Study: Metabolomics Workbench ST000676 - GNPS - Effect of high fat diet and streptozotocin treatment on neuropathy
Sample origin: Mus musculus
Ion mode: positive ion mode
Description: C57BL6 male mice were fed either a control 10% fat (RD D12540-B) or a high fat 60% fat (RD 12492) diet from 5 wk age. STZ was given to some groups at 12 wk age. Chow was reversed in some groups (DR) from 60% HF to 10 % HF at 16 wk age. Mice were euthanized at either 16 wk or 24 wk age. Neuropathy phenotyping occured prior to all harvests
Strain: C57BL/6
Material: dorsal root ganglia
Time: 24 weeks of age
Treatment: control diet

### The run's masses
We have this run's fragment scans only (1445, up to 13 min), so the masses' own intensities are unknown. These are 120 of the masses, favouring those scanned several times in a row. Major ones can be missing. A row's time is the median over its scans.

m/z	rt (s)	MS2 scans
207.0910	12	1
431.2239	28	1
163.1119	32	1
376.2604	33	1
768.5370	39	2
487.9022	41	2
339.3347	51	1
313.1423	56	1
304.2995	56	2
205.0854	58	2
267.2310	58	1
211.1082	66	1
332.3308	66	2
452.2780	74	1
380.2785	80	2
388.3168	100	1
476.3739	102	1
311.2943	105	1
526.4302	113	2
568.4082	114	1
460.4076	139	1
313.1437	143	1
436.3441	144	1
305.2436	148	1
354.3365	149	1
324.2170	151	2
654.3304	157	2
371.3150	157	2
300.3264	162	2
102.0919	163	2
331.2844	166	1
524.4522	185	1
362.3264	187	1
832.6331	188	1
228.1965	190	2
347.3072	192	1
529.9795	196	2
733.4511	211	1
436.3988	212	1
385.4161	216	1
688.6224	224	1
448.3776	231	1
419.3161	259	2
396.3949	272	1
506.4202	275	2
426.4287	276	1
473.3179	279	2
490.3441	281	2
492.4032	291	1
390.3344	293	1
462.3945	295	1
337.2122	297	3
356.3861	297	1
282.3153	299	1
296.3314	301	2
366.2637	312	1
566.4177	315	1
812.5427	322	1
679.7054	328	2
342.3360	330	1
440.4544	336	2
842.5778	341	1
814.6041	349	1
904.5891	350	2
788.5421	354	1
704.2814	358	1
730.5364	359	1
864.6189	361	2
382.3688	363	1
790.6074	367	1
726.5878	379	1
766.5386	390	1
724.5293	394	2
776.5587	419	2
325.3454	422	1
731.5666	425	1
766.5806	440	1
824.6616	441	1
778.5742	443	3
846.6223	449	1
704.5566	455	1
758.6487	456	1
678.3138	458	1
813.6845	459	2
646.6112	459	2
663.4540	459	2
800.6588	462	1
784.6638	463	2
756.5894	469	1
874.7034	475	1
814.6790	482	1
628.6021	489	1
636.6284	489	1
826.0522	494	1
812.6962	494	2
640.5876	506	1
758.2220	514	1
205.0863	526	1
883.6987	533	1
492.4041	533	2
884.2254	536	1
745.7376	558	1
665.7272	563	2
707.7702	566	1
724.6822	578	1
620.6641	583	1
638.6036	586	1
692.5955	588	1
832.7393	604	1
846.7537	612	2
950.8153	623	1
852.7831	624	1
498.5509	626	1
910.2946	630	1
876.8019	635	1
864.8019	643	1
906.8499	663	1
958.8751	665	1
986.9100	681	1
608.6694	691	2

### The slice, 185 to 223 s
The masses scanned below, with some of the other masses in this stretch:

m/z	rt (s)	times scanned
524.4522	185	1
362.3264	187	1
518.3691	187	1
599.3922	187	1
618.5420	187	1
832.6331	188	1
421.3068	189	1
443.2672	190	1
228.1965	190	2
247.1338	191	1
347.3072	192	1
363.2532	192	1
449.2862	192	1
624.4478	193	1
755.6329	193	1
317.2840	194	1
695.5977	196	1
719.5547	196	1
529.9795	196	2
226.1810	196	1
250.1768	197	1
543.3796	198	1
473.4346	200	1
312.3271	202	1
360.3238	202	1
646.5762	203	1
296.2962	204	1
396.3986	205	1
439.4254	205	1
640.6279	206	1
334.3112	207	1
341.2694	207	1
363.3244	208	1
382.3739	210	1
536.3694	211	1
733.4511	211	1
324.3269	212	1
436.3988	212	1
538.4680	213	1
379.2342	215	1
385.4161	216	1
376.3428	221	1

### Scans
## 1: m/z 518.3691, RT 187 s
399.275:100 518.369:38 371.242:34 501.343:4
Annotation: [M+NH4]+ of C27H48O8; a weak lead is 2,3-diacetyloxypropyl 12-acetyloxyoctadecanoate, CCCCCCC(CCCCCCCCCCC(=O)OCC(COC(C)=O)OC(C)=O)OC(C)=O or something close to it. This scan alone may not settle the call. Estimated probability 0.51.
Assigned peaks:
  371.242: C20H35O6+ (loss of C7H17NO2)
  399.275: C22H39O6+ (loss of C5H13NO2)
  518.369: C27H52NO8+ (precursor)
Candidates for C27H48O8 [M+NH4]+, with the chance of each:
  2,3-diacetyloxypropyl 12-acetyloxyoctadecanoate, CCCCCCC(CCCCCCCCCCC(=O)OCC(COC(C)=O)OC(C)=O)OC(C)=O (0.32)
  1,3-diacetyloxypropan-2-yl 12-acetyloxyoctadecanoate, CCCCCCC(CCCCCCCCCCC(=O)OC(COC(C)=O)COC(C)=O)OC(C)=O (0.06)
  2,3-diacetyloxypropyl 10-acetyloxyoctadecanoate, CCCCCCCCC(CCCCCCCCC(=O)OCC(COC(C)=O)OC(C)=O)OC(C)=O (0.03)
  not listed (0.59)

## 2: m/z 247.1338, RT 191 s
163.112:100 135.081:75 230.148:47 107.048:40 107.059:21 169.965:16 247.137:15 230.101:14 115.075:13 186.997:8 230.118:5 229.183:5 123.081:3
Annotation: Likely formula C15H18O3 ([M+H]+, ion C15H19O3+). This scan alone may not settle the call. Estimated probability 0.75.
Assigned peaks:
  107.048: C7H7O+ (loss of C8H12O2)
  115.075: C6H11O2+ (loss of C9H8O)
  135.081: C9H11O+ (loss of C6H8O2)
  163.112: C11H15O+ (loss of C4H4O2)

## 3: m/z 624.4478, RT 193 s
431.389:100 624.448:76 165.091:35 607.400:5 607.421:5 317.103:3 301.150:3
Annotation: Likely formula C35H58O8 ([M+NH4]+, ion C35H62NO8+). Estimated probability 0.99. Class: Prenol lipids.
Assigned peaks:
  165.091: C10H13O2+
  431.389: C29H51O2+ (loss of C6H11NO6)
  607.421: C35H59O8+ (loss of NH3)
  624.448: C35H62NO8+ (precursor)
Candidates for C35H58O8 [M+NH4]+, with the chance of each:
  Cc1c(C)c2c(c(C)c1OC1OC(C(=O)O)C(O)C(O)C1O)CCC(C)(CCCC(C)CCCC(C)CCCC(C)C)O2 (in silico) (0.23)
  not listed (0.77)

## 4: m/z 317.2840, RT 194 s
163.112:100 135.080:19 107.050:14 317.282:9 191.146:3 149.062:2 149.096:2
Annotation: Tentative composition C22H37O+. Estimated probability 0.75.
Assigned peaks:
  107.050: C7H7O+
  135.080: C9H11O+ (loss of C13H26)
  163.112: C11H15O+ (loss of C11H22)
  317.282: C22H37O+ (precursor)

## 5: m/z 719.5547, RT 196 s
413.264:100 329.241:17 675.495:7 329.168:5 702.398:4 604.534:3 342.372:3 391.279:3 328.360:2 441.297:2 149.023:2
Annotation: Tentative formulas, best first: C40H76N2NaO7+, score 0.10. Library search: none.

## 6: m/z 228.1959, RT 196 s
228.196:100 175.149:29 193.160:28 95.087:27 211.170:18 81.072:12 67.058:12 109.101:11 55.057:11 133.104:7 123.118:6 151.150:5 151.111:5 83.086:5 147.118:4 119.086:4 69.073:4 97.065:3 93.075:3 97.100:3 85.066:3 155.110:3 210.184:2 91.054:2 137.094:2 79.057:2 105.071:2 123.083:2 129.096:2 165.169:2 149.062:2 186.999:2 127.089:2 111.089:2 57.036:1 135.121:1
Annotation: The ion is C13H26NO2+. Estimated probability 1.00. Class: Fatty Acyls.
Assigned peaks:
  83.086: C6H11+ (loss of C7H15NO2)
  85.066: C5H9O+ (loss of C8H17NO)
  91.054: C7H7+
  97.065: C6H9O+ (loss of C7H17NO)
  109.101: C8H13+ (loss of C5H13NO2)
  119.086: C9H11+
  123.118: C9H15+ (loss of C4H11NO2)
  147.118: C11H15+
  151.111: C10H15O+
  175.149: C13H19+ (loss of 2 H2O + NH3)
  193.160: C13H21O+ (loss of H2O + NH3)
  210.184: C13H24NO+ (loss of H2O)
  211.170: C13H23O2+ (loss of NH3)
  228.196: C13H26NO2+ (precursor)

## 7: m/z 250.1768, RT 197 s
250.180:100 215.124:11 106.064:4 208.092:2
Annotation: The ion is C13H25NNaO2+. Another ion of the same compound would help confirm this.

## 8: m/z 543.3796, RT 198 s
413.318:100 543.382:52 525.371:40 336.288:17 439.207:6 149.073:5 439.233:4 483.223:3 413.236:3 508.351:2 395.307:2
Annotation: Likely formula C29H54N2O5S ([M+H]+, ion C29H55N2O5S+). Estimated probability 0.93. Class: Fatty Acyls.
Assigned peaks:
  149.073: C5H13N2OS+
  336.288: C21H38NO2+
  525.371: C29H53N2O4S+ (loss of H2O)
  543.382: C29H55N2O5S+ (precursor)
Candidates for C29H54N2O5S [M+H]+, with the chance of each:
  CCCCCCCCC=CCCCCCCCC(=O)SCCNC(=O)CCNC(=O)C(O)C(C)(C)CO (in silico) (0.17)
  not listed (0.83)

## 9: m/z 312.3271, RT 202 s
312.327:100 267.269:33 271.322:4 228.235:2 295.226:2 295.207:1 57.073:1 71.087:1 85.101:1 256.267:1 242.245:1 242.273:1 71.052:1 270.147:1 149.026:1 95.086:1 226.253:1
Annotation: The ion is C20H42NO+. Estimated probability 0.99.
Assigned peaks:
  267.269: C18H35O+ (loss of C2H7N)
  312.327: C20H42NO+ (precursor)

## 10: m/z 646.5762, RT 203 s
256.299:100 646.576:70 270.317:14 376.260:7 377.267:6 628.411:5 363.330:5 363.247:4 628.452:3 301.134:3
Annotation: Tentative formulas, best first: C41H76NO4+, score 0.55. Assuming C41H76NO4+: assigned product ions: 377.267 C23H37O4+, 270.317 C18H40N+, 256.299 C17H38N+. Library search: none.

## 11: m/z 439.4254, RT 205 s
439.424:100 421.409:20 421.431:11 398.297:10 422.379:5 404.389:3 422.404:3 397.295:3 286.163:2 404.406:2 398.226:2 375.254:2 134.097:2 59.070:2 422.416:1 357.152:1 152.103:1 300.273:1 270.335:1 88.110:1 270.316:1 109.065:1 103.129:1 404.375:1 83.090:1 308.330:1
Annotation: Mass differences fit H2O + NH3 to 404.389. By mass alone: 134.097 C9H12N+. No confident formula. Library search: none.

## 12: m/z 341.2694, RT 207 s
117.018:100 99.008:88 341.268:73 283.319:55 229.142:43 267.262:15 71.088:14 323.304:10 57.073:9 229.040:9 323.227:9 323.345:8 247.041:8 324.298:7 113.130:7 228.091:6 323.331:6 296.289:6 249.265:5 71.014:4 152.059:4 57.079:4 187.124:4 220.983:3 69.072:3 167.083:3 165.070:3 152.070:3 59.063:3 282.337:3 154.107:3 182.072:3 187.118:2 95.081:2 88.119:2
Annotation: Likely formula C20H36O4 ([M+H]+, ion C20H37O4+). Estimated probability 0.95. Class: Fatty Acyls.
Assigned peaks:
  71.014: C3H3O2+
  99.008: C4H3O3+
  117.018: C4H5O4+
  229.142: C12H21O4+ (loss of C8H16)
  341.268: C20H37O4+ (precursor)

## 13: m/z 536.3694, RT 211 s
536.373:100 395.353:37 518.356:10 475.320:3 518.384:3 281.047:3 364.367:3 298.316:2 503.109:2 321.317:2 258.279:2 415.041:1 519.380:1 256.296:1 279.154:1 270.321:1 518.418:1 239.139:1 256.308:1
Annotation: [M+H]+ of LPE 22:1, C27H54NO7P (rule-based lipid annotation). Double-bond position and branching are not determined.
Assigned peaks:
  258.279: C16H36NO+
  321.317: C22H41O+
  395.353: C25H47O3+ (loss of C2H8NO4P)
  475.320: C25H48O6P+ (loss of C2H7NO)
  536.373: C27H55NO7P+ (precursor)

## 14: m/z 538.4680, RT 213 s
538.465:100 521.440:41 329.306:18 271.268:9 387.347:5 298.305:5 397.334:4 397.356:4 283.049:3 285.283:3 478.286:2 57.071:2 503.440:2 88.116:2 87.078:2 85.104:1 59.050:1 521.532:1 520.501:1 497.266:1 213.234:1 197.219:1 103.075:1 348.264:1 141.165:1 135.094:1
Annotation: Mass differences fit NH3 to 521.440. No confident formula. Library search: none.

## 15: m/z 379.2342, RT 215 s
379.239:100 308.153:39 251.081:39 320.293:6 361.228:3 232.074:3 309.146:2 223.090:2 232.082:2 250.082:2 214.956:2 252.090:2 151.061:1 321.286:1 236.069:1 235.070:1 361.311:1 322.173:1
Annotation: Likely formula C24H30N2O2 ([M+H]+, ion C24H31N2O2+). Estimated probability 0.95. Class: Anthracenes.
Assigned peaks:
  251.081: C15H11N2O2+ (loss of C9H20)
  308.153: C19H20N2O2+•
  361.228: C24H29N2O+ (loss of H2O)
  379.239: C24H31N2O2+ (precursor)
Candidates for C24H30N2O2 [M+H]+, with the chance of each:
  1,4-bis(pentylamino)anthracene-9,10-dione, CCCCCNc1ccc(NCCCCC)c2c1C(=O)c1ccccc1C2=O (0.51)
  1,4-bis(3-methylbutylamino)anthracene-9,10-dione, CC(C)CCNc1ccc(NCCC(C)C)c2c1C(=O)c1ccccc1C2=O (0.10)
  not listed (0.39)

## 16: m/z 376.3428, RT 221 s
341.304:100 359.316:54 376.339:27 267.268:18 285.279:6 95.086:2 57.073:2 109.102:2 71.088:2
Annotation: Likely formula C21H42O4 ([M+NH4]+, ion C21H46NO4+). Estimated probability 1.00. Class: Glycerolipids.
Assigned peaks:
  267.268: C18H35O+
  285.279: C18H37O2+ (loss of C3H9NO2)
  341.304: C21H41O3+ (loss of H2O + NH3)
  359.316: C21H43O4+ (loss of NH3)
  376.339: C21H46NO4+ (precursor)

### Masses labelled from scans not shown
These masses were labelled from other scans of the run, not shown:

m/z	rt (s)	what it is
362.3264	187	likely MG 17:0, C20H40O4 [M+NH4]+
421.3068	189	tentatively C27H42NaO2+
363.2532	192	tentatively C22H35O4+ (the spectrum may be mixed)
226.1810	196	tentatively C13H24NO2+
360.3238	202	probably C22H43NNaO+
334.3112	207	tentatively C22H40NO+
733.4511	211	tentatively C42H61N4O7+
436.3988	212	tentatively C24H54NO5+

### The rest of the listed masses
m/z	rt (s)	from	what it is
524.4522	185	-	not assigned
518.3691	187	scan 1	tentatively 2,3-diacetyloxypropyl 12-acetyloxyoctadecanoate or an isomer, C27H48O8 [M+NH4]+
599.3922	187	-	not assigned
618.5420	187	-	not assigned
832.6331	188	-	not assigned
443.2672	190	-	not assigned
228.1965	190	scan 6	C13H26NO2+
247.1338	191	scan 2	probably C15H18O3 [M+H]+
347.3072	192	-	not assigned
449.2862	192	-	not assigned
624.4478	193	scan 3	probably C35H58O8 [M+NH4]+
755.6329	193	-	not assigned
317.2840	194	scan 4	tentatively C22H37O+
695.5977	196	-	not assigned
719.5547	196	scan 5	not assigned
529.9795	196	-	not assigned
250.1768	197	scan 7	probably C13H25NNaO2+
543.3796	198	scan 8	probably C29H54N2O5S [M+H]+
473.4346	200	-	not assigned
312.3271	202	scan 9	C20H42NO+
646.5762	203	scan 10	not assigned
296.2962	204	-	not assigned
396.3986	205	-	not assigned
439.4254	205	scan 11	not assigned
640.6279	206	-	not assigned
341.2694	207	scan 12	probably C20H36O4 [M+H]+
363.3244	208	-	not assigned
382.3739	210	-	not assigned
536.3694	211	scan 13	LPE 22:1, C27H54NO7P [M+H]+
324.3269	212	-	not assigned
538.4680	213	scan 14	not assigned
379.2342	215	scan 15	probably C24H30N2O2 [M+H]+
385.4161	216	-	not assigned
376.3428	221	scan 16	probably C21H42O4 [M+NH4]+